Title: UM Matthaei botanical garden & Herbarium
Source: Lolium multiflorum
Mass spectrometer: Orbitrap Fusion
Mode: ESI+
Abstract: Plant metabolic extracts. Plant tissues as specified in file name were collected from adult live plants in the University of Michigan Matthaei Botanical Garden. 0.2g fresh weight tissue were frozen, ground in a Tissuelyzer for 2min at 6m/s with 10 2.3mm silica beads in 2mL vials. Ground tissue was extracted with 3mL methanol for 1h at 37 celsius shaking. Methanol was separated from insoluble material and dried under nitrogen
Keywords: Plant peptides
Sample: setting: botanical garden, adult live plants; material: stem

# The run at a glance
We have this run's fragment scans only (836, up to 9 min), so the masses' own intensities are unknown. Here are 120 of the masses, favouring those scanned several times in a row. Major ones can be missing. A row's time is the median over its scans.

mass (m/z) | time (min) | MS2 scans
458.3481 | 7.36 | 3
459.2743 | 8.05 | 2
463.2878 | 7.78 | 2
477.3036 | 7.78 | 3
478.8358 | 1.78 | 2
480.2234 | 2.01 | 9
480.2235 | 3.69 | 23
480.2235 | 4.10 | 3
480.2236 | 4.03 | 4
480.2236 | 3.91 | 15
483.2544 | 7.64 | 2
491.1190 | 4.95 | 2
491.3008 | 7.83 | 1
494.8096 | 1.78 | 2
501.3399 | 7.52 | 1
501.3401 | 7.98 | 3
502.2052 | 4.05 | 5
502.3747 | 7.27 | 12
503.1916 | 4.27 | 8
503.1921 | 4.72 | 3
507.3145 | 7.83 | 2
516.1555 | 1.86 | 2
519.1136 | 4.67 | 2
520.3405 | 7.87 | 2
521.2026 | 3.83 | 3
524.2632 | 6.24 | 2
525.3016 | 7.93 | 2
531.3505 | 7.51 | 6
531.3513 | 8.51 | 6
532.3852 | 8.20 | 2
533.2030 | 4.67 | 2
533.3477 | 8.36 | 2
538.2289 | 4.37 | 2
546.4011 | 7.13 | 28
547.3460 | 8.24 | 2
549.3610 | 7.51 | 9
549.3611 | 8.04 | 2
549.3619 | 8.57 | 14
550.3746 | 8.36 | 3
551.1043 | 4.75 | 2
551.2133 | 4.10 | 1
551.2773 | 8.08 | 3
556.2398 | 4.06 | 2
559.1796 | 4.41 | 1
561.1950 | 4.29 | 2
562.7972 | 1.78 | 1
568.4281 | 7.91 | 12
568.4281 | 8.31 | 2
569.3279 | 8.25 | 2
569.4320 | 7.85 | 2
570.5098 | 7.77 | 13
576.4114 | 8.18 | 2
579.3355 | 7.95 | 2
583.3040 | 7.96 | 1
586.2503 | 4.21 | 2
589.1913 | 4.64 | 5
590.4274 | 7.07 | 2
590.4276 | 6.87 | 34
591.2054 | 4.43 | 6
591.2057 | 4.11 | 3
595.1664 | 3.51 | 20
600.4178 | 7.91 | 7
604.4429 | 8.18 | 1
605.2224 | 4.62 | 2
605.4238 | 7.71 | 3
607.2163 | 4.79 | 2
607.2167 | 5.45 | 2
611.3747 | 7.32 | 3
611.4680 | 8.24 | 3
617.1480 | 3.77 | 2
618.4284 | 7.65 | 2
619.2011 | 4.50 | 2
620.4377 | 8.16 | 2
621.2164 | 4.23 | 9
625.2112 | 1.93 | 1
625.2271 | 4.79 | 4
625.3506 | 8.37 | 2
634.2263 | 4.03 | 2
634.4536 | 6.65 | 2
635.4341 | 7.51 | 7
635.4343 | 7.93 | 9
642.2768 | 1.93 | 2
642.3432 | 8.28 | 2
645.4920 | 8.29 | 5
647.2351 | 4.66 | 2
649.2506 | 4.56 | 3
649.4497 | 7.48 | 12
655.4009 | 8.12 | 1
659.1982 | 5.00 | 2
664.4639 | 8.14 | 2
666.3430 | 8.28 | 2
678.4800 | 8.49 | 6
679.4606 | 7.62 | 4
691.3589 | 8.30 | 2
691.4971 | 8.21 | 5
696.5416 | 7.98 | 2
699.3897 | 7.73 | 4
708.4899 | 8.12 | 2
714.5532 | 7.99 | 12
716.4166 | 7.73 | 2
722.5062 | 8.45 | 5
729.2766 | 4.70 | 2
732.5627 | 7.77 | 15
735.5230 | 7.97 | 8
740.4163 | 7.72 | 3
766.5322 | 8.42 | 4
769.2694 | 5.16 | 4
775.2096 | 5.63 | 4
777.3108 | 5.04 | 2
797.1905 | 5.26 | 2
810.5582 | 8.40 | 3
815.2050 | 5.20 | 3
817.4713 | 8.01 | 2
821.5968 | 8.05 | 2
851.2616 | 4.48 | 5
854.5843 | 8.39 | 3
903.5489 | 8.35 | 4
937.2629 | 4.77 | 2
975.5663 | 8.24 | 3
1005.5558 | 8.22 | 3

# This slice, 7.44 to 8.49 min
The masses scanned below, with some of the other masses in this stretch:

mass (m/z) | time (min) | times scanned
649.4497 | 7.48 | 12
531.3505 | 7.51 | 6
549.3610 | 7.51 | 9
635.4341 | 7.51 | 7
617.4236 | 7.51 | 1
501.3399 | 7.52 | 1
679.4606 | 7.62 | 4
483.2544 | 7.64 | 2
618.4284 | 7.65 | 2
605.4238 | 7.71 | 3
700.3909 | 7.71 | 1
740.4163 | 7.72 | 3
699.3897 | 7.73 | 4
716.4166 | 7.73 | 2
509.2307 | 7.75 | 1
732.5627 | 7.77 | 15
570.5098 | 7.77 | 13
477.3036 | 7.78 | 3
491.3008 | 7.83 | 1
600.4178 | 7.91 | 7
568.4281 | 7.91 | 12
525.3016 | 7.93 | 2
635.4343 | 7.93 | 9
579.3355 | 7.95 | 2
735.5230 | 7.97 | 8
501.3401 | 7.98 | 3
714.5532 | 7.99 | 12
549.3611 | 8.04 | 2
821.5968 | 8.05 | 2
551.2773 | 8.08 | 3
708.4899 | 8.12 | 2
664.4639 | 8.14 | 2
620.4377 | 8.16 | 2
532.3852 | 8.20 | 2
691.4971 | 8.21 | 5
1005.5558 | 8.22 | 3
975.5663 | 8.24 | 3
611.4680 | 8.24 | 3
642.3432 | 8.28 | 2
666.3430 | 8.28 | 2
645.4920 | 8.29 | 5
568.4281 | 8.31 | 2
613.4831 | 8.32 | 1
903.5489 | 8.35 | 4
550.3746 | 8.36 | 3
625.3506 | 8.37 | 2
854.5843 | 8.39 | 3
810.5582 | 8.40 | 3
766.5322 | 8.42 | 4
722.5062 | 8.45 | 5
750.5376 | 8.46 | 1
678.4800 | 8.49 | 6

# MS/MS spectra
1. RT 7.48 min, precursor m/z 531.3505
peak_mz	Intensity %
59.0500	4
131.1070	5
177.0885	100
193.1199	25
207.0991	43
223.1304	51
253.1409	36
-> Candidate ion formulas, none certain: C26H52NaO9+, score 0.30.

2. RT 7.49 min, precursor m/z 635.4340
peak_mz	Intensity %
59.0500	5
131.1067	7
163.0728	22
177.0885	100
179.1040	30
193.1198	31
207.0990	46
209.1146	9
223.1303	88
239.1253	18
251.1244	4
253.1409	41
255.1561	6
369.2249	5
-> Low-mass fragments fit 59.0500 C3H7O+. Candidate ion formulas, none certain: C31H64NaO11+, score 0.09.

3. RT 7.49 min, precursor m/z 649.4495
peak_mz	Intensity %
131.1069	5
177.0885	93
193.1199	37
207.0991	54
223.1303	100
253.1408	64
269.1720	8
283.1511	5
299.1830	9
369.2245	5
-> Low-mass fragments fit 131.1069 C7H15O2+. Candidate ion formulas, none certain: C32H66NaO11+, score 0.15.

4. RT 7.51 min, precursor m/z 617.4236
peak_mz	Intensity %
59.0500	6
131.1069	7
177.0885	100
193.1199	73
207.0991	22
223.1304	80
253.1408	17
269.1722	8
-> Low-mass fragments fit 131.1069 C7H15O2+, 59.0500 C3H7O+.

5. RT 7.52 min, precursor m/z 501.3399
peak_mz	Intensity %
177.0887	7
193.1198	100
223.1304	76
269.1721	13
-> Candidate ion formulas, none certain: C25H50NaO8+, score 0.24.

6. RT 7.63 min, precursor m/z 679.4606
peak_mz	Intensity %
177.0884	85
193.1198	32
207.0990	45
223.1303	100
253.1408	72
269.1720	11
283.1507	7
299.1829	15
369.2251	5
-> [M+Na]+ of C33H68O12; best candidate, uncertain: PPG (11), CC(O)COC(C)COC(C)COC(C)COC(C)COC(C)COC(C)COC(C)COC(C)COC(C)COC(C)CO. This ion alone may not settle the call. (p = 0.70).
Peak formulas, by exact mass: 269.1720 = C13H26NaO4+; 299.1829 = C14H28NaO5+

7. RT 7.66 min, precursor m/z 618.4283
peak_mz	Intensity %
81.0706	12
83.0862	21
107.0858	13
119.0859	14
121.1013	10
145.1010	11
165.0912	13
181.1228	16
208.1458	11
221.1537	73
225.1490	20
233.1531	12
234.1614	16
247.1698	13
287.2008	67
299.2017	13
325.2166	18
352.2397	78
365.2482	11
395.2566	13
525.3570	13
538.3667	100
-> Low-mass fragments fit 145.1010 C11H13+, 121.1013 C9H13+, 119.0859 C9H11+, 107.0858 C8H11+, 83.0862 C6H11+, 81.0706 C6H9+. Candidate ion formulas, none certain: C36H61NO5P+, score 0.26.

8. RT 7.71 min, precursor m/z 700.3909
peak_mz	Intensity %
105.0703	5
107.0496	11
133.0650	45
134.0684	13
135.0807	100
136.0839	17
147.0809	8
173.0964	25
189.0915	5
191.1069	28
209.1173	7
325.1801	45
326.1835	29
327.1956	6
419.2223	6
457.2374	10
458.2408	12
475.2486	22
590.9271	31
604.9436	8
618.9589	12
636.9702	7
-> Tentatively CCCCOCC(O)COc1ccc(C(C)(C)c2ccc(OCC(O)COc3ccc(C(C)(C)c4ccc(OCC5CO5)cc4)cc3)cc2)cc1 or a related isomer (C43H54O8, [M+H]+). The selected precursor is its M+1 isotope peak. (p = 0.50)

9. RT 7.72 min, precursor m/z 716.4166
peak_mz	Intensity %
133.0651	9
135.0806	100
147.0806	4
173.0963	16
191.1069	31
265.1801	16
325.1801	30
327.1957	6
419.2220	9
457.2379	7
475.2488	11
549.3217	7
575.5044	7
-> Tentatively CCCCOCC(O)COc1ccc(C(C)(C)c2ccc(OCC(O)COc3ccc(C(C)(C)c4ccc(OCC5CO5)cc4)cc3)cc2)cc1 or a related isomer (C43H54O8, [M+NH4]+). (p = 0.51). Class: Benzene and substituted derivatives.
Chance of each structure for C43H54O8 [M+NH4]+: CCCCOCC(O)COc1ccc(C(C)(C)c2ccc(OCC(O)COc3ccc(C(C)(C)c4ccc(OCC5CO5)cc4)cc3)cc2)cc1, p=37%; CC(C)COCC(O)COc1ccc(C(C)(C)c2ccc(OCC(O)COc3ccc(C(C)(C)c4ccc(OCC5CO5)cc4)cc3)cc2)cc1, p=15%; none of these, p=48%
Peak formulas, by exact mass: 133.0651 = C9H9O+; 135.0806 = C9H11O+; 147.0806 = C10H11O+; 173.0963 = C12H13O+; 191.1069 = C12H15O2+; 265.1801 = C16H25O3+; 325.1801 = C21H25O3+; 327.1957 = C21H27O3+; 419.2220 = C27H31O4+; 457.2379 = C30H33O4+; 475.2488 = C30H35O5+; 549.3217 = C34H45O6+

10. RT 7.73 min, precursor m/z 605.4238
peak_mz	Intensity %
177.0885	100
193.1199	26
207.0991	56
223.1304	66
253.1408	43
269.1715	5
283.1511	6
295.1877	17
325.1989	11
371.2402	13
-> Tentatively Polidocanol, CCCCCCCCCCCCOCCOCCOCCOCCOCCOCCOCCOCCOCCO or a related isomer (C30H62O10, [M+Na]+). This ion alone may not settle the call. (p = 0.52).
Peak formulas, by exact mass: 269.1715 = C13H26NaO4+; 371.2402 = C18H36NaO6+

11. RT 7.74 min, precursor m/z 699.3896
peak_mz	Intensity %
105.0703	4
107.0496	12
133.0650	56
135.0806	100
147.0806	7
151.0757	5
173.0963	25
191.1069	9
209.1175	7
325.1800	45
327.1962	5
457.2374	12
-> Elutes with scan 9, and together they fit one molecule, C43H54O8, as [M+NH4]+ there and [M+H]+ here. Tentatively CCCCOCC(O)COc1ccc(C(C)(C)c2ccc(OCC(O)COc3ccc(C(C)(C)c4ccc(OCC5CO5)cc4)cc3)cc2)cc1 or a related isomer (C43H54O8, [M+H]+). (p = 0.52). Class: Benzene and substituted derivatives.
Chance of each structure for C43H54O8 [M+H]+: CCCCOCC(O)COc1ccc(C(C)(C)c2ccc(OCC(O)COc3ccc(C(C)(C)c4ccc(OCC5CO5)cc4)cc3)cc2)cc1, p=40%; CC(C)COCC(O)COc1ccc(C(C)(C)c2ccc(OCC(O)COc3ccc(C(C)(C)c4ccc(OCC5CO5)cc4)cc3)cc2)cc1, p=12%; none of these, p=48%
Peak formulas, by exact mass: 105.0703 = C8H9+; 107.0496 = C7H7O+; 133.0650 = C9H9O+; 135.0806 = C9H11O+; 147.0806 = C10H11O+; 151.0757 = C9H11O2+; 173.0963 = C12H13O+; 191.1069 = C12H15O2+; 209.1175 = C12H17O3+; 325.1800 = C21H25O3+; 327.1962 = C21H27O3+; 457.2374 = C30H33O4+

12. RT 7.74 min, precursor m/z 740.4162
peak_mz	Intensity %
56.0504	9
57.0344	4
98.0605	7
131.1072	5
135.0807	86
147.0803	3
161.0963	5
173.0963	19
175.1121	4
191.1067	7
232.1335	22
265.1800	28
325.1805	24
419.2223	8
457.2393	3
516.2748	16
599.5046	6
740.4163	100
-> Tentative composition C45H58NO8+. (p = 0.59).
Peak formulas, by exact mass: 56.0504 = C3H6N+; 57.0344 = C3H5O+; 98.0605 = C5H8NO+; 131.1072 = C7H15O2+; 135.0807 = C9H11O+; 147.0803 = C10H11O+; 161.0963 = C11H13O+; 173.0963 = C12H13O+; 175.1121 = C12H15O+; 191.1067 = C12H15O2+; 232.1335 = C14H18NO2+; 265.1800 = C16H25O3+; 325.1805 = C21H25O3+; 419.2223 = C27H31O4+; 457.2393 = C30H33O4+; 516.2748 = C32H38NO5+; 740.4163 = C45H58NO8+ (precursor)

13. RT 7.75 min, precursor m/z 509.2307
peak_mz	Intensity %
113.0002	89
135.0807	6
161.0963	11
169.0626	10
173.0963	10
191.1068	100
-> Tentative composition C26H38O8P+. (p = 0.57).
Peak formulas, by exact mass: 113.0002 = CH6O4P+; 135.0807 = C9H11O+; 161.0963 = C11H13O+; 169.0626 = C5H14O4P+; 173.0963 = C12H13O+; 191.1068 = C12H15O2+

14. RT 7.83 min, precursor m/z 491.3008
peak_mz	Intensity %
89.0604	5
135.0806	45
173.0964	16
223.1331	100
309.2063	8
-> Likely CCCCOCCOCC(O)COc1ccc(C(C)(C)c2ccc(OCC(O)COC)cc2)cc1 (C28H42O7, [M+H]+). (p = 0.76).
Chance of each structure for C28H42O7 [M+H]+: CCCCOCCOCC(O)COc1ccc(C(C)(C)c2ccc(OCC(O)COC)cc2)cc1, p=76%; none of these, p=24%
Peak formulas, by exact mass: 135.0806 = C9H11O+; 173.0964 = C12H13O+; 223.1331 = C13H19O3+ (piece *C(C)(C)c1ccc(OCC(O)COC)cc1); 309.2063 = C18H29O4+ (piece *C(C)(C)c1ccc(OCC(O)COCCOCCCC)cc1)

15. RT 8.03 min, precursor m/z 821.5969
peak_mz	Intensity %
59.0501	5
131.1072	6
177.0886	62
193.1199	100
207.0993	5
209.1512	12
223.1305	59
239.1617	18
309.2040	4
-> Low-mass fragments fit 131.1072 C7H15O2+, 59.0501 C3H7O+.

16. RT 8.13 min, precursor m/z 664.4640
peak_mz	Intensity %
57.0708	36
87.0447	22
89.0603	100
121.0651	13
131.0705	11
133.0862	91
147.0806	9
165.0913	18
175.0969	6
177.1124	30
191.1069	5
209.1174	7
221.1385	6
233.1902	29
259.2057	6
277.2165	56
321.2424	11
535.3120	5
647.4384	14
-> Level 3: related to the [M+NH4]+ ion of Nonoxynol-9, CCCCCCCCCc1ccc(OCCOCCOCCOCCOCCOCCOCCOCCOCCO)cc1, with +CH2O (+30.0106 Da). Likely C34H62O11, observed as [M+NH4]+. The scaffold is a hypothesis.
Peak formulas, by exact mass: 57.0708 = C4H9+; 87.0447 = C4H7O2+; 89.0603 = C4H9O2+; 121.0651 = C8H9O+; 131.0705 = C6H11O3+; 133.0862 = C6H13O3+; 147.0806 = C10H11O+; 165.0913 = C10H13O2+; 175.0969 = C8H15O4+; 177.1124 = C8H17O4+; 191.1069 = C12H15O2+; 209.1174 = C12H17O3+; 221.1385 = C10H21O5+; 277.2165 = C18H29O2+; 321.2424 = C20H33O3+; 647.4384 = C34H63O11+ loss of NH3

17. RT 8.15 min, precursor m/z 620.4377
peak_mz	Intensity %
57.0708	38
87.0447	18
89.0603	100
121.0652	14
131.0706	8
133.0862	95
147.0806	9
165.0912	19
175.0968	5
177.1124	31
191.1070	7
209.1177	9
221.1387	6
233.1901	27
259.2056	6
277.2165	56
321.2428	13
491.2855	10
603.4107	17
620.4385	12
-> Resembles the [M+NH4]+ spectrum of Nonoxynol-9 (CCCCCCCCCc1ccc(OCCOCCOCCOCCOCCOCCOCCOCCOCCO)cc1, m/z 634.4525); the precursor differs by -CH2. Ion C32H62NO10+, neutral C32H58O10. Most simply one CH2 fewer (demethylated form or lower homolog), position undetermined. The formula is firmer than the structure.
Peak formulas, by exact mass: 57.0708 = C4H9+; 87.0447 = C4H7O2+; 89.0603 = C4H9O2+; 121.0652 = C8H9O+; 131.0706 = C6H11O3+; 133.0862 = C6H13O3+; 147.0806 = C10H11O+; 165.0912 = C10H13O2+; 175.0968 = C8H15O4+; 177.1124 = C8H17O4+; 191.1070 = C12H15O2+; 209.1177 = C12H17O3+; 221.1387 = C10H21O5+; 233.1901 = C16H25O+; 259.2056 = C18H27O+; 277.2165 = C18H29O2+; 321.2428 = C20H33O3+; 491.2855 = C24H43O10+; 603.4107 = C32H59O10+ loss of NH3; 620.4385 = C32H62NO10+ (precursor)

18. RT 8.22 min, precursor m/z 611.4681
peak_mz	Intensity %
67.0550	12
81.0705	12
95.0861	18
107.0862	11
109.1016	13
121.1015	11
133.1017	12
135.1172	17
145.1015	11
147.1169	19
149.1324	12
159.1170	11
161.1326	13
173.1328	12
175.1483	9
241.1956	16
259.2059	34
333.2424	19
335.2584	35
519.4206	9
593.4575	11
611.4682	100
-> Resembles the [M+H]+ spectrum of DG 36:6 (m/z 613.4827); the precursor differs by -H2. Likely C39H62O5, observed as [M+H]+. The link is tentative.
Peak formulas, by exact mass: 67.0550 = C5H7+; 81.0705 = C6H9+; 95.0861 = C7H11+; 107.0862 = C8H11+; 109.1016 = C8H13+; 121.1015 = C9H13+; 133.1017 = C10H13+; 135.1172 = C10H15+; 145.1015 = C11H13+; 147.1169 = C11H15+; 149.1324 = C11H17+; 159.1170 = C12H15+; 161.1326 = C12H17+; 173.1328 = C13H17+; 175.1483 = C13H19+; 259.2059 = C18H27O+; 333.2424 = C21H33O3+; 335.2584 = C21H35O3+; 611.4682 = C39H63O5+ (precursor)

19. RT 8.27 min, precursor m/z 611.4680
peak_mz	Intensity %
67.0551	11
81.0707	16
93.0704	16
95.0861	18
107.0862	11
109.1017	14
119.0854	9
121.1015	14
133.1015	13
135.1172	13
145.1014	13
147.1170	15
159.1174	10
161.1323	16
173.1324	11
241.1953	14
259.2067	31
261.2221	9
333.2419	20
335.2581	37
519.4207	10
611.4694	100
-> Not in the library, but it fragments like DG 36:6 offset by -2.0157 = -H2. So [M+H]+ of C39H62O5. Reads as two fewer hydrogens (one more ring or double bond). The link is tentative.
Peak formulas, by exact mass: 67.0551 = C5H7+; 81.0707 = C6H9+; 93.0704 = C7H9+; 95.0861 = C7H11+; 107.0862 = C8H11+; 109.1017 = C8H13+; 119.0854 = C9H11+; 121.1015 = C9H13+; 133.1015 = C10H13+; 135.1172 = C10H15+; 145.1014 = C11H13+; 147.1170 = C11H15+; 159.1174 = C12H15+; 161.1323 = C12H17+; 173.1324 = C13H17+; 259.2067 = C18H27O+; 261.2221 = C18H29O+; 333.2419 = C21H33O3+; 335.2581 = C21H35O3+; 611.4694 = C39H63O5+ (precursor)

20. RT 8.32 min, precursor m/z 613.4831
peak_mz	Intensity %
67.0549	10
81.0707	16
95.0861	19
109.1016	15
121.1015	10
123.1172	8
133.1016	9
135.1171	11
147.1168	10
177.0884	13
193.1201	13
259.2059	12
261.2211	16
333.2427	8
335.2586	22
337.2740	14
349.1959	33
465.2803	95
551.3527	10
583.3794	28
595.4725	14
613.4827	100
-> The ion is C39H65O5+.

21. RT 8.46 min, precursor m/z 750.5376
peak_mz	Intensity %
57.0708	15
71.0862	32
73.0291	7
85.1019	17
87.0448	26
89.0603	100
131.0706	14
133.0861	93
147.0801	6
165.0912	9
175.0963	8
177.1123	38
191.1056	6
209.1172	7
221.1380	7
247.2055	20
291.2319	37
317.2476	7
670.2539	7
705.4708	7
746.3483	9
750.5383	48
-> Tentative composition C39H76NO12+. (p = 0.64).
Chance of each structure for C39H72O12 [M+NH4]+: CCCCCCCCCc1ccc(OCCOCCOCCOCCOCCOCCOCCOCCOCCOCCOCCOCC)cc1, p=13%; none of these, p=87%
Peak formulas, by exact mass: 57.0708 = C4H9+; 71.0862 = C5H11+; 73.0291 = C3H5O2+; 85.1019 = C6H13+; 87.0448 = C4H7O2+; 89.0603 = C4H9O2+; 131.0706 = C6H11O3+; 133.0861 = C6H13O3+; 147.0801 = C10H11O+; 165.0912 = C10H13O2+; 175.0963 = C8H15O4+; 177.1123 = C8H17O4+; 209.1172 = C12H17O3+; 221.1380 = C10H21O5+; 247.2055 = C17H27O+; 291.2319 = C19H31O2+; 317.2476 = C21H33O2+; 750.5383 = C39H76NO12+ (precursor)

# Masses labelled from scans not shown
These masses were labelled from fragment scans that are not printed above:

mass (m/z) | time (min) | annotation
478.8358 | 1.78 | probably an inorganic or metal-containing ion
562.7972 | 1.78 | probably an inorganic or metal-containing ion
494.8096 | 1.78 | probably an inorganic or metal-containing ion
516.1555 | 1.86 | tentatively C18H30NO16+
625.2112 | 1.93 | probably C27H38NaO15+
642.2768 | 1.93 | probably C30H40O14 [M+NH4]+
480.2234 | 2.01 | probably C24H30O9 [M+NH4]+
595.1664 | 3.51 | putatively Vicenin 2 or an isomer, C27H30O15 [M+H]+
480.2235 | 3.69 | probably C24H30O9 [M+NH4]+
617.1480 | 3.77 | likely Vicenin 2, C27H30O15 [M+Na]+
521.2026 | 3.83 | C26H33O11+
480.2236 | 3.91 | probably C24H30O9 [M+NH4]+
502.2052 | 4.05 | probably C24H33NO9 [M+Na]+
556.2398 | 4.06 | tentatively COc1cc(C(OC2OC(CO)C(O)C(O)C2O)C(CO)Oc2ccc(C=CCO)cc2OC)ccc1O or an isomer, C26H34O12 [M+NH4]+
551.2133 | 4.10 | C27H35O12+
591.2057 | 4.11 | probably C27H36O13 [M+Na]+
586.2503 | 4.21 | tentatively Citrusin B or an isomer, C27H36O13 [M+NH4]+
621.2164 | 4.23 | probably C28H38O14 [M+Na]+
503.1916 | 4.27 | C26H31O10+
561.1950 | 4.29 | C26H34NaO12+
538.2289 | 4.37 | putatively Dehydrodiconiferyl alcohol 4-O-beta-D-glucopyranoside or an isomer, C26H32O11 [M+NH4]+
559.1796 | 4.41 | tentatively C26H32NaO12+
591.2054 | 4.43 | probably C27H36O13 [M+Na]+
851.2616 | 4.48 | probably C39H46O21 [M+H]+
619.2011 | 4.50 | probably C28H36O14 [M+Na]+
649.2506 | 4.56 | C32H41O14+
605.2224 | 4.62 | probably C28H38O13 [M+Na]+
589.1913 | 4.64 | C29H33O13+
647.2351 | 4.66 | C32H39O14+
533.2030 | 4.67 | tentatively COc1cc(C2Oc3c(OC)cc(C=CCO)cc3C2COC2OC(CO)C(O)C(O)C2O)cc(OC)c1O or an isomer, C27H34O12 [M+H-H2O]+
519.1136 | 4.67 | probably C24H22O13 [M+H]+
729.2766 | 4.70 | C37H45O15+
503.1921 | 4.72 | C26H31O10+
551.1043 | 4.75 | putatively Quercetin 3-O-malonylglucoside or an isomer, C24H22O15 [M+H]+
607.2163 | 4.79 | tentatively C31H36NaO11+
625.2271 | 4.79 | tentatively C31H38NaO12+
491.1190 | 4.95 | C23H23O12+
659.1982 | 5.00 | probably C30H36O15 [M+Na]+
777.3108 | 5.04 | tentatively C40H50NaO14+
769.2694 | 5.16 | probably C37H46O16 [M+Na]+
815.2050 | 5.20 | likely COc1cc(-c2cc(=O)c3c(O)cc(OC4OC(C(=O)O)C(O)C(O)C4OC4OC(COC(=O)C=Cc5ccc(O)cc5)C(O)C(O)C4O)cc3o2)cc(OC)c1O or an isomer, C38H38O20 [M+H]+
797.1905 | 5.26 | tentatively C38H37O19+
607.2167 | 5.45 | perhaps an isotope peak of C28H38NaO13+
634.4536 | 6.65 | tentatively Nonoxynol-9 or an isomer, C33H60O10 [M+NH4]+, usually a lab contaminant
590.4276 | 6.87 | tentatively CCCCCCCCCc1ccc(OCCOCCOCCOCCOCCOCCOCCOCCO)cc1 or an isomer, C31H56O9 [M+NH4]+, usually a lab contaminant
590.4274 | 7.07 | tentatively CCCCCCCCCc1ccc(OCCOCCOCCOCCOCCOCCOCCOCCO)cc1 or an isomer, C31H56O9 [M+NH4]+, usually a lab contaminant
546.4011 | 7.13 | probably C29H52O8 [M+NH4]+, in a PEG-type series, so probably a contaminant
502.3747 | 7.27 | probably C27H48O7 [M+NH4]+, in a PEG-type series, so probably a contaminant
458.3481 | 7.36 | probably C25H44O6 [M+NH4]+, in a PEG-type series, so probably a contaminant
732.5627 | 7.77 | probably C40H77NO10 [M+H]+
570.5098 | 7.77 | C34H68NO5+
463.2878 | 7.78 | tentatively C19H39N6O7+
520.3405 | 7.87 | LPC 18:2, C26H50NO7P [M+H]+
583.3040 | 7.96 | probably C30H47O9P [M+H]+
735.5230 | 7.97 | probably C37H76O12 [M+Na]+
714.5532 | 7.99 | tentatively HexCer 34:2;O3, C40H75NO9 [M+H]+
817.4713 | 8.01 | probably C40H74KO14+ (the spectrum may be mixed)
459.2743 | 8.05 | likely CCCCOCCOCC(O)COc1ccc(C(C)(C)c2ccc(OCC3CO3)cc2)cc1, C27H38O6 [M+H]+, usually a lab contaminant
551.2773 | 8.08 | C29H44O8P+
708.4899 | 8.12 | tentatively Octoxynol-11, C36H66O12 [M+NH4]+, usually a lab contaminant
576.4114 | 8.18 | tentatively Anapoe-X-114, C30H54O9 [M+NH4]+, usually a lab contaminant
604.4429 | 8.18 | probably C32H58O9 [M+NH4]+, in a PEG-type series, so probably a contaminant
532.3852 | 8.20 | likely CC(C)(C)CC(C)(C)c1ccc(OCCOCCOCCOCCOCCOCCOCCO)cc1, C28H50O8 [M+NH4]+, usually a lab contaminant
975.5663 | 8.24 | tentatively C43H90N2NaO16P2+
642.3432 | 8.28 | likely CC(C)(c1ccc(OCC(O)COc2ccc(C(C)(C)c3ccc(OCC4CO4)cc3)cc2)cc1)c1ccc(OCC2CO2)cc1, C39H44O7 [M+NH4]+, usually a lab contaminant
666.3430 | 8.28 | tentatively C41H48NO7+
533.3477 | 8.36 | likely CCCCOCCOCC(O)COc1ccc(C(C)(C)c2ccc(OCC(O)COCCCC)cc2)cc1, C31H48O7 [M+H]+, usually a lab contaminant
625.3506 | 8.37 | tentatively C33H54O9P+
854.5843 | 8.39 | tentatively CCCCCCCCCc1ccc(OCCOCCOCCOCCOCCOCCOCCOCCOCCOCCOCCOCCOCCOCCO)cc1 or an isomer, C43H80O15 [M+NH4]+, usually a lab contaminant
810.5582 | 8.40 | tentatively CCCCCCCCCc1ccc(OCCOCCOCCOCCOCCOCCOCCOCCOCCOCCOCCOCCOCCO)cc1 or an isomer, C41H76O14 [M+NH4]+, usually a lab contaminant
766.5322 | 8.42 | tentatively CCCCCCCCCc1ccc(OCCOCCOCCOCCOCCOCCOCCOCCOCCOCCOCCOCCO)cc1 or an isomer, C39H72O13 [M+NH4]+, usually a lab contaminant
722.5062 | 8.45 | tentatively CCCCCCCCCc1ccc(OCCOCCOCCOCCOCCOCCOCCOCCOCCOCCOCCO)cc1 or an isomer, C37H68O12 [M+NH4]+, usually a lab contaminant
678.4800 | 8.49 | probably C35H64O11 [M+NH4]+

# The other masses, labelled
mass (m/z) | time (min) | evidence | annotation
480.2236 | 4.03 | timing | probably [M+H]+ of the molecule that gives 502.2052 (C24H33NO9)
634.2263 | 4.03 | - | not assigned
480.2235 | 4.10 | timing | probably [M+H]+ of the molecule that gives 502.2052 (C24H33NO9)
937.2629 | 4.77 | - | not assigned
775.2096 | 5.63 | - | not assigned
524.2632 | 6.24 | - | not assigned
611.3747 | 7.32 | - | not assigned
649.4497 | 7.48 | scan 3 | not assigned
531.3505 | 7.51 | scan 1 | not assigned
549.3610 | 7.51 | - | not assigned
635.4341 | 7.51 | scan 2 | not assigned
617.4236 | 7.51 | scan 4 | not assigned
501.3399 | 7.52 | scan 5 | not assigned
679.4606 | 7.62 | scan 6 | tentatively PPG (11), C33H68O12 [M+Na]+, usually a lab contaminant
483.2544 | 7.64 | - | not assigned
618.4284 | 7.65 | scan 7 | not assigned
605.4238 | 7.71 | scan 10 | tentatively Polidocanol or an isomer, C30H62O10 [M+Na]+, usually a lab contaminant
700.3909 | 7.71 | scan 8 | perhaps an isotope peak of C43H55O8+
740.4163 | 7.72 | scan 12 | tentatively C45H58NO8+
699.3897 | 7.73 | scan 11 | tentatively CCCCOCC(O)COc1ccc(C(C)(C)c2ccc(OCC(O)COc3ccc(C(C)(C)c4ccc(OCC5CO5)cc4)cc3)cc2)cc1 or an isomer, C43H54O8 [M+H]+
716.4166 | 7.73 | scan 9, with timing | probably [M+NH4]+ of the molecule that gives 699.3897 (C43H54O8)
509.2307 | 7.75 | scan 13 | tentatively C26H38O8P+
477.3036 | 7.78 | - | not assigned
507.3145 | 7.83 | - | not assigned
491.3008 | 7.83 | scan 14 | likely CCCCOCCOCC(O)COc1ccc(C(C)(C)c2ccc(OCC(O)COC)cc2)cc1, C28H42O7 [M+H]+
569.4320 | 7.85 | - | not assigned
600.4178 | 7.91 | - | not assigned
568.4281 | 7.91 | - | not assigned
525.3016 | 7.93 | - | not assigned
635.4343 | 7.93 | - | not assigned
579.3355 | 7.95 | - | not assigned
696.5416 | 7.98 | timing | probably [M+H-H2O]+ of the molecule that gives 714.5532 (tentatively HexCer 34:2;O3)
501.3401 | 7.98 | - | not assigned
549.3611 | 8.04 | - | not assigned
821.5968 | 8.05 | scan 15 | not assigned
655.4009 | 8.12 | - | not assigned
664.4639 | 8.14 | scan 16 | probably C34H62O11 [M+NH4]+, in a PEG-type series, so probably a contaminant
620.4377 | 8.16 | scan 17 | probably C32H58O10 [M+NH4]+, in a PEG-type series, so probably a contaminant
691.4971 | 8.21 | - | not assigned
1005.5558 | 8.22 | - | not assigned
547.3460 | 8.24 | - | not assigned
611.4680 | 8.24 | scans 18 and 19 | probably C39H62O5 [M+H]+
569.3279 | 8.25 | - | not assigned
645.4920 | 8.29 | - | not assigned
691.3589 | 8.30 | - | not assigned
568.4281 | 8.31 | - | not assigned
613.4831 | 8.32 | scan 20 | probably C39H65O5+
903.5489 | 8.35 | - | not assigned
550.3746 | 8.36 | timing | probably [M+NH4]+ of the molecule that gives 533.3477 (C31H48O7), usually a lab contaminant
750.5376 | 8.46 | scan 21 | tentatively C39H76NO12+
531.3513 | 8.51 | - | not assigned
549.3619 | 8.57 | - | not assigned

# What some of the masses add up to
- At 4.05 min, 3 masses probably come from one molecule, C24H33NO9: 502.2052 [M+Na]+, 480.2235 [M+H]+ and 480.2236 [M+H]+.
- At 7.73 min, 2 masses probably come from one molecule, tentatively CCCCOCC(O)COc1ccc(C(C)(C)c2ccc(OCC(O)COc3ccc(C(C)(C)c4ccc(OCC5CO5)cc4)cc3)cc2)cc1 or an isomer (C43H54O8): 699.3897 [M+H]+ and 716.4166 [M+NH4]+.
- At 7.99 min, 2 masses probably come from one molecule, tentatively HexCer 34:2;O3 (C40H75NO9): 714.5532 [M+H]+ and 696.5416 [M+H-H2O]+.
- At 8.36 min, 2 masses probably come from one molecule, likely CCCCOCCOCC(O)COc1ccc(C(C)(C)c2ccc(OCC(O)COCCCC)cc2)cc1 (C31H48O7), usually a lab contaminant: 533.3477 [M+H]+ and 550.3746 [M+NH4]+.